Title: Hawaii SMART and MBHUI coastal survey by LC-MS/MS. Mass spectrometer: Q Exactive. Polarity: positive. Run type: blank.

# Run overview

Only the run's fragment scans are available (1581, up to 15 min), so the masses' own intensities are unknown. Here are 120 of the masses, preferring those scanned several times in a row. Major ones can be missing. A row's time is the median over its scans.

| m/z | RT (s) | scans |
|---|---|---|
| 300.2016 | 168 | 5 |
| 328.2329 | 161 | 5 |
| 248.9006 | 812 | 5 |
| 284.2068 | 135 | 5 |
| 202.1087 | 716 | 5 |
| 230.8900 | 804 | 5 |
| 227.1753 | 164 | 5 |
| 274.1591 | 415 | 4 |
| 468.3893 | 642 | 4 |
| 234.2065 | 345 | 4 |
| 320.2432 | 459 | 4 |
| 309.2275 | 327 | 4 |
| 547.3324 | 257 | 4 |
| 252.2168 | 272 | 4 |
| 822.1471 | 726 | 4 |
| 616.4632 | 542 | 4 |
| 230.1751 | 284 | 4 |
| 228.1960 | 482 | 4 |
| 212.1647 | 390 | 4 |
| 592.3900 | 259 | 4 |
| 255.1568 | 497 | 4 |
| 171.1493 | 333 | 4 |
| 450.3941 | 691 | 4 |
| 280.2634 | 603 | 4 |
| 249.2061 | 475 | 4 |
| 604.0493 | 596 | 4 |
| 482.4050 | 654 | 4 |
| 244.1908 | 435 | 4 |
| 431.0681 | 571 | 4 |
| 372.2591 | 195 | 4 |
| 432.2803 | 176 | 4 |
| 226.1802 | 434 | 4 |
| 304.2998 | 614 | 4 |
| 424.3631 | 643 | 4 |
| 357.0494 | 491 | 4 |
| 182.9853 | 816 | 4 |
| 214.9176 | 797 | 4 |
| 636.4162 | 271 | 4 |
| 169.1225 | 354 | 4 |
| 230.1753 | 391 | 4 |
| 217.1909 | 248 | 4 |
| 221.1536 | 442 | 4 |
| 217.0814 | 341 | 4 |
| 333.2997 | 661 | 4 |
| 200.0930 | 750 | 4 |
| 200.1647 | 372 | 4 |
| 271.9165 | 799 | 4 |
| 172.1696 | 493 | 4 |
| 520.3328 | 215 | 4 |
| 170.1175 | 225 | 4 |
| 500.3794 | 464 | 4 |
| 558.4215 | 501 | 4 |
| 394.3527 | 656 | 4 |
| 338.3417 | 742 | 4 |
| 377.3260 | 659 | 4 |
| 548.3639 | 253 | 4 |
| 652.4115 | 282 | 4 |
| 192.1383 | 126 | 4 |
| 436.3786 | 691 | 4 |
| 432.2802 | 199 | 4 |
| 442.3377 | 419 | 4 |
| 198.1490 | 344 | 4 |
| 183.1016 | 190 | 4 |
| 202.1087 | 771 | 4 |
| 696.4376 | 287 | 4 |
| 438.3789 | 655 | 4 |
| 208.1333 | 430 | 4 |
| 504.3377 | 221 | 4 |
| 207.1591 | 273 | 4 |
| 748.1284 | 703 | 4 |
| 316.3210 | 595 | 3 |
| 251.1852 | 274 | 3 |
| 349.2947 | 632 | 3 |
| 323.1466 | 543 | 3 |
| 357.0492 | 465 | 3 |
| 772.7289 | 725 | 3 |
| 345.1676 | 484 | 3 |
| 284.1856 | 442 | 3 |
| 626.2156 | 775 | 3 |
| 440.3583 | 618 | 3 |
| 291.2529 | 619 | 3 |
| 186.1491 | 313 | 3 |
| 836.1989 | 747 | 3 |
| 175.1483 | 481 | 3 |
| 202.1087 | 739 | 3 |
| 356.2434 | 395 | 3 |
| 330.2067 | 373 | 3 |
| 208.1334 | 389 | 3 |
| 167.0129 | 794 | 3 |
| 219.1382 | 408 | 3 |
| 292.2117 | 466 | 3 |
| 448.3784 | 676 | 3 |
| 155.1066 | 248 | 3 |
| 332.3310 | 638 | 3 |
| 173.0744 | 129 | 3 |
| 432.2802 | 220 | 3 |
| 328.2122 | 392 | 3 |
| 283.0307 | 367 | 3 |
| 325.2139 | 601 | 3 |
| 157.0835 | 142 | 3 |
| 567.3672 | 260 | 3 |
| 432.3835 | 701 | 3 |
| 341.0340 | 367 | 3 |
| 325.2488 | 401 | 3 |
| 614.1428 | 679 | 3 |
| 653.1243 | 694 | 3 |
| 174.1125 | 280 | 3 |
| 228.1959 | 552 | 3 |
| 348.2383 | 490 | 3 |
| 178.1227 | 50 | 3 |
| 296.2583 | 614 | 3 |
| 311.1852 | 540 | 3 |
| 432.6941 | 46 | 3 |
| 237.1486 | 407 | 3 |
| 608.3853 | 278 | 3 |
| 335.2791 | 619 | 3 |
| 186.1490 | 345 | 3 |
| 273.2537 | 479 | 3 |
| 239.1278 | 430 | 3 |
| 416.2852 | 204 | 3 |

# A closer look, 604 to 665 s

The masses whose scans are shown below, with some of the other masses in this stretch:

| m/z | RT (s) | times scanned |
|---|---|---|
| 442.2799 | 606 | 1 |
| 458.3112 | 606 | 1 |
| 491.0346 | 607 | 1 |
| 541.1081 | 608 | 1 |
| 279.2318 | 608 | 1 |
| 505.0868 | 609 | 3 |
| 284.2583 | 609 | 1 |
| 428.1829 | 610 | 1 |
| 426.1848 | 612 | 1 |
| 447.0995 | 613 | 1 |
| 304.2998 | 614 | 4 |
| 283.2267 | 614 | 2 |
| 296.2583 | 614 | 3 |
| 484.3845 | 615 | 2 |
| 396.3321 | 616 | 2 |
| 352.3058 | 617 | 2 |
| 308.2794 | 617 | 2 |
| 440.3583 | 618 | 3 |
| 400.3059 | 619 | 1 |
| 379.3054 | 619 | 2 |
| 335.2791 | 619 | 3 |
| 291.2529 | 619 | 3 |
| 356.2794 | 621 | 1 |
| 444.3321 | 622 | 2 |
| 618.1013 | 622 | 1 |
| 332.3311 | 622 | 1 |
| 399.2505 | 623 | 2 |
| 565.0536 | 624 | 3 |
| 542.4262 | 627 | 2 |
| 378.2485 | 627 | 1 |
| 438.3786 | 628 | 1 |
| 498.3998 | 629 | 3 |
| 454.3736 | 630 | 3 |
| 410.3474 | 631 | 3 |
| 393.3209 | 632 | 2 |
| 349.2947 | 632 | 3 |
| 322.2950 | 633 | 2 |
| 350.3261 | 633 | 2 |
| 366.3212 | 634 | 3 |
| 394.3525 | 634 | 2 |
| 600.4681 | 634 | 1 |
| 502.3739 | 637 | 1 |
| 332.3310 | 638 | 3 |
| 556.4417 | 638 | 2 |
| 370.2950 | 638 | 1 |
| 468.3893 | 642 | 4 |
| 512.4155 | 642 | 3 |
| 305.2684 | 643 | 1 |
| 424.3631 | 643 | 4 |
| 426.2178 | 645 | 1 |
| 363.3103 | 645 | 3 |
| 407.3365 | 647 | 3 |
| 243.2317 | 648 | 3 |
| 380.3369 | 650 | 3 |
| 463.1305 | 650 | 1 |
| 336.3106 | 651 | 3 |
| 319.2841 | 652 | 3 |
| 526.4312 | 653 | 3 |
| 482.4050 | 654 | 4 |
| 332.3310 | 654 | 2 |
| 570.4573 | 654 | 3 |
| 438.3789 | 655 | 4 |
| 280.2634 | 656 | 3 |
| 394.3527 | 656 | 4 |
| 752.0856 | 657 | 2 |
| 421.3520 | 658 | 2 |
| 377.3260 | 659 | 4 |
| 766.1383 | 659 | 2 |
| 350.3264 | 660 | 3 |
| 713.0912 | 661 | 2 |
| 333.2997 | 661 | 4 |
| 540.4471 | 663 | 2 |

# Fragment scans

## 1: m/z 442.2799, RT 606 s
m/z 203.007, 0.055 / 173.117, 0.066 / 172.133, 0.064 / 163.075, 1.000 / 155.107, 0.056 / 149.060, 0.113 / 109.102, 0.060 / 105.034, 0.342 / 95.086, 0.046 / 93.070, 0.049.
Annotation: Best ion formula, uncertain: C23H40NO7+. Estimated probability 0.84.
Assigned peaks:
  93.070 C7H9+
  95.086 C7H11+
  105.034 C7H5O+
  109.102 C8H13+
  149.060 C9H9O2+
  155.107 C9H15O2+
  163.075 C10H11O2+
  172.133 C9H18NO2+
  173.117 C9H17O3+

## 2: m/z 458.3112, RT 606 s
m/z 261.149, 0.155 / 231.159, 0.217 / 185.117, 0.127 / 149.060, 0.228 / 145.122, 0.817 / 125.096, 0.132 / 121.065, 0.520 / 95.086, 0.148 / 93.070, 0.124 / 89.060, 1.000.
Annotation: C24H44NO7+; most likely C24H40O7 as [M+NH4]+. No structure assigned. Estimated probability 0.89.
Assigned peaks:
  93.070 C7H9+
  95.086 C7H11+
  121.065 C8H9O+
  125.096 C8H13O+
  145.122 C8H17O2+
  149.060 C9H9O2+
  185.117 C10H17O3+
  231.159 C12H23O4+
Ranked candidates for C24H40O7 [M+NH4]+:
  CCCCOCCOCCOC(=O)CCCCCCC(O)OCCOc1ccccc1 (in silico): 0.10
  none of these: 0.90

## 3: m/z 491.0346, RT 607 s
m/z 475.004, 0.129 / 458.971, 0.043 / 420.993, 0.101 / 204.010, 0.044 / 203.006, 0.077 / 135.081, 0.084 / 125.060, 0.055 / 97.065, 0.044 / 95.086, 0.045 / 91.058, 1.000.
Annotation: Low-mass fragments fit 135.081 C9H11O+, 125.060 C7H9O2+.

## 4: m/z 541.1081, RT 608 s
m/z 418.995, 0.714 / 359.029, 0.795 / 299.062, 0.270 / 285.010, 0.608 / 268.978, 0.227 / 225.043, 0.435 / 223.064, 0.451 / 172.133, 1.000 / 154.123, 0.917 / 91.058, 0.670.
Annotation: Unassigned.

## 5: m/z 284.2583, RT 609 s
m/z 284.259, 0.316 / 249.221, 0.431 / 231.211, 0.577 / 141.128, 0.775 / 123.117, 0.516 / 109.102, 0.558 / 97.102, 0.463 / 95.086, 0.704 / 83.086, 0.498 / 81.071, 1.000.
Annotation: Ion formula C17H34NO2+; adduct and structure open. Estimated probability 1.00.
Assigned peaks:
  81.071 C6H9+
  83.086 C6H11+
  95.086 C7H11+
  97.102 C7H13+
  109.102 C8H13+
  123.117 C9H15+
  141.128 C9H17O+
  231.211 C17H27+ loss of 2 H2O + NH3
  249.221 C17H29O+ loss of H2O + NH3
  284.259 precursor

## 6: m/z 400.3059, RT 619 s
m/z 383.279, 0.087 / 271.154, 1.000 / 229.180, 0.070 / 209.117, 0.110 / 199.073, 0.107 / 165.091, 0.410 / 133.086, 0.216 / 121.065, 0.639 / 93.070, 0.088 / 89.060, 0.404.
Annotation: Ion formula C22H42NO5+; adduct and structure open. Estimated probability 1.00.
Assigned peaks:
  93.070 C7H9+
  121.065 C8H9O+
  165.091 C10H13O2+
  209.117 C12H17O3+
  229.180 C13H25O3+
  271.154 C14H23O5+
  383.279 C22H39O5+ loss of NH3

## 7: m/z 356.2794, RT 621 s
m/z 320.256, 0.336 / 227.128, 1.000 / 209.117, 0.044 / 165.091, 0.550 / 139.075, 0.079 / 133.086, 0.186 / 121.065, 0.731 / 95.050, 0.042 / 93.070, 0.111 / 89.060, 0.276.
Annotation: C20H38NO4+; most likely C20H34O4 as [M+NH4]+. No structure assigned. Estimated probability 0.96. Likely class: Benzene and substituted derivatives.
Assigned peaks:
  93.070 C7H9+
  95.050 C6H7O+
  121.065 C8H9O+
  139.075 C8H11O2+
  165.091 C10H13O2+
  227.128 C12H19O4+
Ranked candidates for C20H34O4 [M+NH4]+:
  CC(C)(C)CC(C)(C)c1ccc(OCCOCCOCCO)cc1: 0.49
  none of these: 0.51

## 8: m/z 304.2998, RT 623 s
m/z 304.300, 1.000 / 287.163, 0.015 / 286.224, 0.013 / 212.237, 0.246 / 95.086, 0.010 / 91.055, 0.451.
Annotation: [M]+ of C21H38N: Benzododecinium, CCCCCCCCCCCC[N+](C)(C)Cc1ccccc1, or an isomer much like it. Estimated probability 0.97. Likely class: Benzene and substituted derivatives.
Assigned peaks:
  91.055 C7H7+
  212.237 C14H30N+ loss of C7H8
  304.300 precursor

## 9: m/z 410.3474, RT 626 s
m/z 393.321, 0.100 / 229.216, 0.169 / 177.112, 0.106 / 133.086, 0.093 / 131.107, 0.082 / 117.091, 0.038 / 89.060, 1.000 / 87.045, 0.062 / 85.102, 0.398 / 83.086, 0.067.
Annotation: [M+NH4]+ of C21H44O6; a weak lead is 2-[2-[2-[2-(2-undecoxyethoxy)ethoxy]ethoxy]ethoxy]ethanol, CCCCCCCCCCCOCCOCCOCCOCCOCCO or something close to it. Estimated probability 0.51. Likely class: Organooxygen compounds.
Assigned peaks:
  83.086 C6H11+
  85.102 C6H13+
  87.045 C4H7O2+
  131.107 C7H15O2+

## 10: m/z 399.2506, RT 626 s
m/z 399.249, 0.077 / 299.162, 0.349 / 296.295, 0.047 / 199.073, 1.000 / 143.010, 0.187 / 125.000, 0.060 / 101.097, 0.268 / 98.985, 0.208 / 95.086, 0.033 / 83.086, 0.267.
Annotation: Tentative: Tri(butoxyethyl)phosphate (C18H39O7P, [M+H]+), C(COP(=O)(OCCOCCCC)OCCOCCCC)OCCCC, or a close isomer.
Assigned peaks:
  83.086 C6H11+
  98.985 H4O4P+
  101.097 C6H13O+
  125.000 C2H6O4P+
  143.010 C2H8O5P+
  199.073 C6H16O5P+
  399.249 precursor

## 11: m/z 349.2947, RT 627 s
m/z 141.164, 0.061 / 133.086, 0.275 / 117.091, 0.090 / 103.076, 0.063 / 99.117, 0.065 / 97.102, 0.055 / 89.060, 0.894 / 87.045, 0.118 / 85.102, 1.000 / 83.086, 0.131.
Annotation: Ion formula C19H41O5+; adduct and structure open. Estimated probability 1.00. Likely class: Organooxygen compounds.
Assigned peaks:
  83.086 C6H11+
  85.102 C6H13+
  87.045 C4H7O2+
  97.102 C7H13+
  99.117 C7H15+
  103.076 C5H11O2+
  117.091 C6H13O2+
  141.164 C10H21+

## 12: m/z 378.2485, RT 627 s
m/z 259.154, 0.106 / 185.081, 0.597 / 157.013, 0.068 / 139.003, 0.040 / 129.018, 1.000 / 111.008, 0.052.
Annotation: [M+NH4]+, C18H32O7, CCCCOC(=O)CC(O)(CC(=O)OCCCC)C(=O)OCCCC, Tributyl citrate [level 2]. (Organic acids and derivatives > Carboxylic acids and derivatives).
Assigned peaks:
  111.008 C5H3O3+
  129.018 C5H5O4+
  157.013 C6H5O5+
  185.081 C9H13O4+

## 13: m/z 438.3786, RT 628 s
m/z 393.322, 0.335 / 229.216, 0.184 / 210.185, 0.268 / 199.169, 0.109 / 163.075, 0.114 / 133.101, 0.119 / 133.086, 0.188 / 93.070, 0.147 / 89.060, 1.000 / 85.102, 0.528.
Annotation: Ion formula C23H52NO6+; adduct and structure open. Estimated probability 0.99.
Assigned peaks:
  85.102 C6H13+
  93.070 C7H9+
  133.101 C10H13+
  199.169 C12H23O2+
  210.185 C13H24NO+
  393.322 C21H45O6+ loss of C2H7N

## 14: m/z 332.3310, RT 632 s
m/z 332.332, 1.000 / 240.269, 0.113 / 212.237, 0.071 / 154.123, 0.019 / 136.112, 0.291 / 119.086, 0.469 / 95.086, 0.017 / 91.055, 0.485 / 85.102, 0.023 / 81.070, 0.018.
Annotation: Ion formula C23H42N+; adduct and structure open. Estimated probability 1.00.
Assigned peaks:
  85.102 C6H13+
  91.055 C7H7+
  119.086 C9H11+
  136.112 C9H14N+
  212.237 C14H30N+
  240.269 C16H34N+ loss of C7H8
  332.332 precursor

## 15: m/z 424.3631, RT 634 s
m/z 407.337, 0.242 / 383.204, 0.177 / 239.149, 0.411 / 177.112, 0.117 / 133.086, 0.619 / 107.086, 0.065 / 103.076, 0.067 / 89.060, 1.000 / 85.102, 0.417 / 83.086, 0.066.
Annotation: [M+NH4]+ of C22H46O6; probably Laureth-5, CCCCCCCCCCCCOCCOCCOCCOCCOCCO or a near isomer. Estimated probability 0.79. Likely class: Organooxygen compounds.
Assigned peaks:
  83.086 C6H11+
  85.102 C6H13+
  103.076 C5H11O2+
  107.086 C8H11+
  239.149 C10H23O6+
  407.337 C22H47O6+ loss of NH3

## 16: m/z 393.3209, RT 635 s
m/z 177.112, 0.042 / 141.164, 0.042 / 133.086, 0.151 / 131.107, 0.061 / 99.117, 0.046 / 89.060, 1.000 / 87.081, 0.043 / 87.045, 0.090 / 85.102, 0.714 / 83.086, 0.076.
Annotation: Comes out with scan 9, and together they fit one molecule, C21H44O6, as [M+NH4]+ there and [M+H]+ here. The ion is then C21H45O6+.
Assigned peaks:
  83.086 C6H11+
  85.102 C6H13+
  87.045 C4H7O2+
  87.081 C5H11O+
  99.117 C7H15+
  131.107 C7H15O2+
  141.164 C10H21+

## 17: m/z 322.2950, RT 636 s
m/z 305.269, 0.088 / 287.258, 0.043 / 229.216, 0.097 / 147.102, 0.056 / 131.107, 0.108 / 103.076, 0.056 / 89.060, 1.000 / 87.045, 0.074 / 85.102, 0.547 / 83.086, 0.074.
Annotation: C17H40NO4+; most likely C17H36O4 as [M+NH4]+. No structure assigned. Estimated probability 0.99.
Assigned peaks:
  83.086 C6H11+
  85.102 C6H13+
  87.045 C4H7O2+
  103.076 C5H11O2+
  131.107 C7H15O2+
  147.102 C7H15O3+
  229.216 C14H29O2+
  287.258 C17H35O3+ loss of H2O + NH3
Ranked candidates for C17H36O4 [M+NH4]+:
  CCCCCCCCCCOCCOCCOCC(C)O (in silico): 0.16
  none of these: 0.84

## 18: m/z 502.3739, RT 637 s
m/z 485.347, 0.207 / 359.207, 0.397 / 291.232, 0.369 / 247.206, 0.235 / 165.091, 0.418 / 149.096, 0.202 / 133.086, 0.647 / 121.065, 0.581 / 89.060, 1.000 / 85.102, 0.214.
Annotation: Ion formula C27H52NO7+; adduct and structure open. Estimated probability 1.00. Likely class: Benzene and substituted derivatives.
Assigned peaks:
  85.102 C6H13+
  121.065 C8H9O+
  149.096 C10H13O+
  165.091 C10H13O2+
  247.206 C17H27O+
  359.207 C18H31O7+
  485.347 C27H49O7+ loss of NH3

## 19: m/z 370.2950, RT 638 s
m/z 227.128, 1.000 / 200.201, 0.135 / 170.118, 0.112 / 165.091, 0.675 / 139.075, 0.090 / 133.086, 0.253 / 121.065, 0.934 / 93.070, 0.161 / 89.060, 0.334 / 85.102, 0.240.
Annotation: Ion formula C21H40NO4+; adduct and structure open. Estimated probability 1.00.
Assigned peaks:
  85.102 C6H13+
  93.070 C7H9+
  121.065 C8H9O+
  139.075 C8H11O2+
  165.091 C10H13O2+
  170.118 C9H16NO2+
  200.201 C12H26NO+
  227.128 C12H19O4+

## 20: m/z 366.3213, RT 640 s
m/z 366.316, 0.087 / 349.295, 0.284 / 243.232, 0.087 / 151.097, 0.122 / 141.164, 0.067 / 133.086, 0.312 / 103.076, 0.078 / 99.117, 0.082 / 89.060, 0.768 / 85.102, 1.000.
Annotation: C19H44NO5+; most likely C19H40O5 as [M+NH4]+. No structure assigned. Estimated probability 0.99. Likely class: Organooxygen compounds.
Assigned peaks:
  85.102 C6H13+
  99.117 C7H15+
  103.076 C5H11O2+
  141.164 C10H21+
  151.097 C6H15O4+
  349.295 C19H41O5+ loss of NH3

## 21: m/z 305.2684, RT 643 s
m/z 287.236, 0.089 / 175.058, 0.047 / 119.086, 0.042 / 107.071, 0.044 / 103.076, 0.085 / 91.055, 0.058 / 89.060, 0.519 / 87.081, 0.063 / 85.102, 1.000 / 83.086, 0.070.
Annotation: C17H37O4+; most likely C17H36O4 as [M+H]+. No structure assigned. Estimated probability 0.97.
Assigned peaks:
  83.086 C6H11+
  85.102 C6H13+
  87.081 C5H11O+
  91.055 C7H7+
  103.076 C5H11O2+
  107.071 C4H11O3+
  119.086 C9H11+

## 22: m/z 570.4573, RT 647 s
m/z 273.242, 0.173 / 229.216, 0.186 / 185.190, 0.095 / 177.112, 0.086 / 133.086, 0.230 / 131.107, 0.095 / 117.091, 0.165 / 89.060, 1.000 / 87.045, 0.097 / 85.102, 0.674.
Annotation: C29H64NO9+; most likely C29H60O9 as [M+NH4]+. No structure assigned. Estimated probability 1.00.
Assigned peaks:
  85.102 C6H13+
  87.045 C4H7O2+
  89.060 C4H9O2+
  117.091 C6H13O2+
  131.107 C7H15O2+
  133.086 C6H13O3+
  177.112 C8H17O4+
  185.190 C12H25O+
  229.216 C14H29O2+

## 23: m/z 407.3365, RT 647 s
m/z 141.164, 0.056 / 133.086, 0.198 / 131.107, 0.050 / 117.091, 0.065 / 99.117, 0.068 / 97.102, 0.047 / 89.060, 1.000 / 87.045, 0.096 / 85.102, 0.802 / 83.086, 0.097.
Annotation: This mass peaks at the same time as that of scan 15, and the two masses fit one molecule, C22H46O6, as [M+NH4]+ there and [M+H]+ here. Level 3: C22H46O6 | [M+H]+ | Laureth-5 or isomer | C(COCCOCCOCCOCCCCCCCCCCCC)OCCO Branching and double-bond position are not determined by this spectrum. (Organooxygen compounds).
Assigned peaks:
  83.086 C6H11+
  85.102 C6H13+
  87.045 C4H7O2+
  97.102 C7H13+
  99.117 C7H15+
  117.091 C6H13O2+

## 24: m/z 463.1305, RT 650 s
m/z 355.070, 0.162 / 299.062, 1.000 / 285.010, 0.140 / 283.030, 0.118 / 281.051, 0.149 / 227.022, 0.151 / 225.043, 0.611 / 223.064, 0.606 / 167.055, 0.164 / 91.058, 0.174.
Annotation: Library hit: CC1CN(c2ccc(OC(F)(F)F)cc2)CC(C)N1S(=O)(=O)c1cccc2c1CC(C(=O)O)C2; C23H25F3N2O5S; [M+H-2H2O]+.
Assigned peaks:
  91.058 C4H11S+
  281.051 C16H11NO2S+•
  283.030 C15H9NO3S+•
  299.062 C16H13NO3S+•
  355.070 C19H10F3N2O2+

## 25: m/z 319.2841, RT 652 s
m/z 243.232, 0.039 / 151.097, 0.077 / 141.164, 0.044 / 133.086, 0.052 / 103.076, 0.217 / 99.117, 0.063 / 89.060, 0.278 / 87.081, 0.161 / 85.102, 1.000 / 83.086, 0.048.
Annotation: Ion formula C18H39O4+; adduct and structure open. Estimated probability 1.00. Likely class: Organooxygen compounds.
Assigned peaks:
  83.086 C6H11+
  85.102 C6H13+
  87.081 C5H11O+
  99.117 C7H15+
  103.076 C5H11O2+
  141.164 C10H21+
  151.097 C6H15O4+

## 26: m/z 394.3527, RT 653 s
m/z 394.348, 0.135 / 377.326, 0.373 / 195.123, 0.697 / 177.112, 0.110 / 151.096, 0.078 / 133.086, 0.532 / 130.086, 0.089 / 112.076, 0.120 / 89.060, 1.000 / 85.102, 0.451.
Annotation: C21H48NO5+; most likely C21H44O5 as [M+NH4]+. No structure assigned. Estimated probability 0.98. Likely class: Organooxygen compounds.
Assigned peaks:
  85.102 C6H13+
  151.096 C6H15O4+
  195.123 C8H19O5+
  377.326 C21H45O5+ loss of NH3
Ranked candidates for C21H44O5 [M+NH4]+:
  2-[2-[2-(2-tridecoxyethoxy)ethoxy]ethoxy]ethanol, CCCCCCCCCCCCCOCCOCCOCCOCCO: 0.39
  2-[2-[2-[2-(11-methyldodecoxy)ethoxy]ethoxy]ethoxy]ethanol, CC(C)CCCCCCCCCCOCCOCCOCCOCCO: 0.11
  CCCCCCCCCC(C)CCOCCOCCOCCOCCO (in silico): 0.03
  none of these: 0.47

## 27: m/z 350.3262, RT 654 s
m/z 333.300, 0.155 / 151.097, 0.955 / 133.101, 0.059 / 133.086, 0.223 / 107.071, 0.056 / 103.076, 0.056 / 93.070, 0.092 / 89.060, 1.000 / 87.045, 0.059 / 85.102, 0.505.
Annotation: C19H44NO4+; most likely C19H40O4 as [M+NH4]+. No structure assigned. Estimated probability 0.94. Likely class: Organooxygen compounds.
Assigned peaks:
  85.102 C6H13+
  87.045 C4H7O2+
  93.070 C7H9+
  103.076 C5H11O2+
  107.071 C4H11O3+
  133.101 C10H13+
  151.097 C6H15O4+
  333.300 C19H41O4+ loss of NH3
Ranked candidates for C19H40O4 [M+NH4]+:
  2-[2-(2-tridecoxyethoxy)ethoxy]ethanol, CCCCCCCCCCCCCOCCOCCOCCO: 0.46
  2-[2-[2-(11-methyldodecoxy)ethoxy]ethoxy]ethanol, CC(C)CCCCCCCCCCOCCOCCOCCO: 0.05
  CCCCCCCCCCCCOCCCOCCOCCO (in silico): 0.03
  none of these: 0.46

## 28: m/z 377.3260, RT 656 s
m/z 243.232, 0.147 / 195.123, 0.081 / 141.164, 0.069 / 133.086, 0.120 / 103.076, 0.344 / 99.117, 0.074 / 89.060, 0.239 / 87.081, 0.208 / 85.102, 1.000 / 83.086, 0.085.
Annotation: Appears at about the same time as scan 26, and the two masses fit one molecule, C21H44O5, as [M+NH4]+ there and [M+H]+ here. That would make the ion C21H45O5+.
Assigned peaks:
  83.086 C6H11+
  85.102 C6H13+
  87.081 C5H11O+
  99.117 C7H15+
  103.076 C5H11O2+
  141.164 C10H21+
  195.123 C8H19O5+
  243.232 C15H31O2+

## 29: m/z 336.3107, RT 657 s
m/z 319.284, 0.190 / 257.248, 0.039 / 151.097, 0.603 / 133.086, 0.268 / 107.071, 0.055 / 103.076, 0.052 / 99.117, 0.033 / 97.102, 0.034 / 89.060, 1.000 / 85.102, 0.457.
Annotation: [M+NH4]+ of C18H38O4; probably Triethylene Glycol Monododecyl Ether, CCCCCCCCCCCCOCCOCCOCCO or a near isomer. Estimated probability 0.72. Likely class: Organooxygen compounds.
Assigned peaks:
  85.102 C6H13+
  103.076 C5H11O2+
  107.071 C4H11O3+
  151.097 C6H15O4+
  319.284 C18H39O4+ loss of NH3

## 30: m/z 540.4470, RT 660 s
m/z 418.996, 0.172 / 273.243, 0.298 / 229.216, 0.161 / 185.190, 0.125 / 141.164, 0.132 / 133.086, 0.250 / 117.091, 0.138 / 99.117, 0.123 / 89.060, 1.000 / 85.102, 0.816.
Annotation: C28H62NO8+; most likely C28H58O8 as [M+NH4]+. No structure assigned. Estimated probability 0.94. Likely class: Organooxygen compounds.
Assigned peaks:
  85.102 C6H13+
  99.117 C7H15+
  117.091 C6H13O2+
  141.164 C10H21+
  185.190 C12H25O+
  273.243 C16H33O3+

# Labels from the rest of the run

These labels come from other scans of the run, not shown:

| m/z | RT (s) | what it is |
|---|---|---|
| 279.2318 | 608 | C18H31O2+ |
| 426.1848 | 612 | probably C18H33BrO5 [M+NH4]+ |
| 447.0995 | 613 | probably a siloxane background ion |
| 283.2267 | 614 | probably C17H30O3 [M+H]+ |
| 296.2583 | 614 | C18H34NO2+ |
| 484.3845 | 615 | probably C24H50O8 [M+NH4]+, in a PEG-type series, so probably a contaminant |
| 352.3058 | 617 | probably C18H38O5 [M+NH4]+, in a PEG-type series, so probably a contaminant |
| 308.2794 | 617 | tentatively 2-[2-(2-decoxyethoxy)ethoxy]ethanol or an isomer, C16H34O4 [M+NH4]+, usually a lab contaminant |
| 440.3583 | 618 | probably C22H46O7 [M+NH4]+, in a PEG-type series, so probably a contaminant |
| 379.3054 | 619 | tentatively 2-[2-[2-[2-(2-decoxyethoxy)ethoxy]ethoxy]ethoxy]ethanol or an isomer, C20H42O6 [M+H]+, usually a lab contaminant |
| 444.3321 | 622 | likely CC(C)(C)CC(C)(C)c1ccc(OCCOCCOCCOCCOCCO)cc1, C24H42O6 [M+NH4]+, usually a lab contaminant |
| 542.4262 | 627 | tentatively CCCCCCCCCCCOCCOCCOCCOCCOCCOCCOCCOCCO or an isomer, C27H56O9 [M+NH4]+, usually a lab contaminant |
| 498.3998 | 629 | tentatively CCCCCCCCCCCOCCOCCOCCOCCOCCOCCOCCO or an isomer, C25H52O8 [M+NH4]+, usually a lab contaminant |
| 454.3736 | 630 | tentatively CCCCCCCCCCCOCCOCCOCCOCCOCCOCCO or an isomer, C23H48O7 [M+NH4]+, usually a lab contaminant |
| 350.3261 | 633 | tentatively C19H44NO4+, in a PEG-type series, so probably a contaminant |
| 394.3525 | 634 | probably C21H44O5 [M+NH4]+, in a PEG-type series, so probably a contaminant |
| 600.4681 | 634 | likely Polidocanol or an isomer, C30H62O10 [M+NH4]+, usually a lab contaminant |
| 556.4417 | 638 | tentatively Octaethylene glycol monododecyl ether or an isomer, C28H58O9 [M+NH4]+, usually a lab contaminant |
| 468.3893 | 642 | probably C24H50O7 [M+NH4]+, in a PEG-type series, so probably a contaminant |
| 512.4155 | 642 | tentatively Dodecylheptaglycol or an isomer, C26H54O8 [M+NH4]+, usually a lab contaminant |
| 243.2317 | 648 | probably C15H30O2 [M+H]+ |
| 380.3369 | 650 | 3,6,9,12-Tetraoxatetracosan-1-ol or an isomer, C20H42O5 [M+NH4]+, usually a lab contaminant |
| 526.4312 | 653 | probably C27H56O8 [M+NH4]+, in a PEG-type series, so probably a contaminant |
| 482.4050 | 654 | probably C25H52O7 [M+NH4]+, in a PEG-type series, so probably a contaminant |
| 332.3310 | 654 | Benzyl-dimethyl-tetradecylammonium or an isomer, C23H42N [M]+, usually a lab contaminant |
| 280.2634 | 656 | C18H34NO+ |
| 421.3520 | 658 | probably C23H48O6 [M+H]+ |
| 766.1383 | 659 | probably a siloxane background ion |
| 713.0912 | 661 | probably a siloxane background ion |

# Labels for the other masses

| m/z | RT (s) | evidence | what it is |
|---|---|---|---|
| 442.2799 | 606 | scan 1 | tentatively C23H40NO7+ |
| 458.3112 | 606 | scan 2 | probably C24H40O7 [M+NH4]+ |
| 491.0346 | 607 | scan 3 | unlabelled |
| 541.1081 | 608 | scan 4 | unlabelled |
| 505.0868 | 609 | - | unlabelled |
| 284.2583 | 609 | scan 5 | C17H34NO2+ |
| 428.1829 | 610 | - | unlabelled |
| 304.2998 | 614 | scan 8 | Benzododecinium or an isomer, C21H38N [M]+, usually a lab contaminant |
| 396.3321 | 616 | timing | probably [M+NH4]+ of the molecule that gives 379.3054 (C20H42O6), usually a lab contaminant |
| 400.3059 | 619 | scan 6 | C22H42NO5+, in a PEG-type series, so probably a contaminant |
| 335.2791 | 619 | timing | probably [M+H]+ of the molecule that gives 352.3058 (C18H38O5), in a PEG-type series, so probably a contaminant |
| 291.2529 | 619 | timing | probably [M+H]+ of the molecule that gives 308.2794 (tentatively 2-[2-(2-decoxyethoxy)ethoxy]ethanol or an isomer), usually a lab contaminant |
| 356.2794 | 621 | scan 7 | probably C20H34O4 [M+NH4]+, in a PEG-type series, so probably a contaminant |
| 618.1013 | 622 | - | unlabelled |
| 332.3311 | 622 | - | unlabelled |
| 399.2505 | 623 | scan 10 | tentatively Tri(butoxyethyl)phosphate or an isomer, C18H39O7P [M+H]+, usually a lab contaminant |
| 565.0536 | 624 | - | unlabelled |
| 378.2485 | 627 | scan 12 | putatively Tributyl citrate, C18H32O7 [M+NH4]+, usually a lab contaminant |
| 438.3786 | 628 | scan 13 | C23H52NO6+, in a PEG-type series, so probably a contaminant |
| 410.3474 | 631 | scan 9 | tentatively 2-[2-[2-[2-(2-undecoxyethoxy)ethoxy]ethoxy]ethoxy]ethanol or an isomer, C21H44O6 [M+NH4]+, usually a lab contaminant |
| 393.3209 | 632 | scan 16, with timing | probably [M+H]+ of the molecule that gives 410.3474 (C21H44O6), usually a lab contaminant |
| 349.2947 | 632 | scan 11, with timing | probably [M+H]+ of the molecule that gives 366.3212 (C19H40O5), in a PEG-type series, so probably a contaminant |
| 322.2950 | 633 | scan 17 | probably C17H36O4 [M+NH4]+, in a PEG-type series, so probably a contaminant |
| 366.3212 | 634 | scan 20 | probably C19H40O5 [M+NH4]+, in a PEG-type series, so probably a contaminant |
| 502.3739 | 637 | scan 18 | C27H52NO7+, in a PEG-type series, so probably a contaminant |
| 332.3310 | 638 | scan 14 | C23H42N+ |
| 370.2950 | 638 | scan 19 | C21H40NO4+, in a PEG-type series, so probably a contaminant |
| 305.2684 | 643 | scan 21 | probably C17H36O4 [M+H]+ |
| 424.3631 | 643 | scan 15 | likely Laureth-5 or an isomer, C22H46O6 [M+NH4]+, usually a lab contaminant |
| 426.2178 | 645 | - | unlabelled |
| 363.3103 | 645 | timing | probably [M+H]+ of the molecule that gives 380.3369 (3,6,9,12-Tetraoxatetracosan-1-ol or an isomer), usually a lab contaminant |
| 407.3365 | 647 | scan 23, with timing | probably [M+H]+ of the molecule that gives 424.3631 (likely Laureth-5 or an isomer), usually a lab contaminant |
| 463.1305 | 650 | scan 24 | putatively CC1CN(c2ccc(OC(F)(F)F)cc2)CC(C)N1S(=O)(=O)c1cccc2c1CC(C(=O)O)C2, C23H25F3N2O5S [M+H-2H2O]+ |
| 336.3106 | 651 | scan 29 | likely Triethylene Glycol Monododecyl Ether or an isomer, C18H38O4 [M+NH4]+, usually a lab contaminant |
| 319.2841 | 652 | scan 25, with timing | probably [M+H]+ of the molecule that gives 336.3106 (likely Triethylene Glycol Monododecyl Ether or an isomer), usually a lab contaminant |
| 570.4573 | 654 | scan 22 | probably C29H60O9 [M+NH4]+, in a PEG-type series, so probably a contaminant |
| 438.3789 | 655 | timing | probably [M+NH4]+ of the molecule that gives 421.3520 (C23H48O6) |
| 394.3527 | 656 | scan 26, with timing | probably [M+NH4]+ of the molecule that gives 377.3260 (C21H44O5) |
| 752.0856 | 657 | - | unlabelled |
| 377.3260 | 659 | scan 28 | probably C21H44O5 [M+H]+ |
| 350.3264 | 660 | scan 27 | probably C19H40O4 [M+NH4]+, in a PEG-type series, so probably a contaminant |
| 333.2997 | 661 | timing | probably [M+H]+ of the molecule that gives 350.3264 (C19H40O4), in a PEG-type series, so probably a contaminant |
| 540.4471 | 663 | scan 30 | probably C28H58O8 [M+NH4]+, in a PEG-type series, so probably a contaminant |

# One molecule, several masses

- At 617 s, 2 masses probably come from one molecule, C18H38O5, in a PEG-type series, so probably a contaminant: 352.3058 [M+NH4]+ and 335.2791 [M+H]+.
- At 617 s, 2 masses probably come from one molecule, tentatively 2-[2-(2-decoxyethoxy)ethoxy]ethanol or an isomer (C16H34O4), usually a lab contaminant: 308.2794 [M+NH4]+ and 291.2529 [M+H]+.
- At 619 s, 2 masses probably come from one molecule, tentatively 2-[2-[2-[2-(2-decoxyethoxy)ethoxy]ethoxy]ethoxy]ethanol or an isomer (C20H42O6), usually a lab contaminant: 379.3054 [M+H]+ and 396.3321 [M+NH4]+.
- At 631 s, 2 masses probably come from one molecule, tentatively 2-[2-[2-[2-(2-undecoxyethoxy)ethoxy]ethoxy]ethoxy]ethanol or an isomer (C21H44O6), usually a lab contaminant: 410.3474 [M+NH4]+ and 393.3209 [M+H]+.
- At 634 s, 2 masses probably come from one molecule, C19H40O5, in a PEG-type series, so probably a contaminant: 366.3212 [M+NH4]+ and 349.2947 [M+H]+.
- At 643 s, 2 masses probably come from one molecule, likely Laureth-5 or an isomer (C22H46O6), usually a lab contaminant: 424.3631 [M+NH4]+ and 407.3365 [M+H]+.
- At 650 s, 2 masses probably come from one molecule, 3,6,9,12-Tetraoxatetracosan-1-ol or an isomer (C20H42O5), usually a lab contaminant: 380.3369 [M+NH4]+ and 363.3103 [M+H]+.
- At 651 s, 2 masses probably come from one molecule, likely Triethylene Glycol Monododecyl Ether or an isomer (C18H38O4), usually a lab contaminant: 336.3106 [M+NH4]+ and 319.2841 [M+H]+.
- At 658 s, 2 masses probably come from one molecule, C23H48O6: 421.3520 [M+H]+ and 438.3789 [M+NH4]+.
- At 659 s, 2 masses probably come from one molecule, C21H44O5: 377.3260 [M+H]+ and 394.3527 [M+NH4]+.
- At 660 s, 2 masses probably come from one molecule, C19H40O4, in a PEG-type series, so probably a contaminant: 350.3264 [M+NH4]+ and 333.2997 [M+H]+.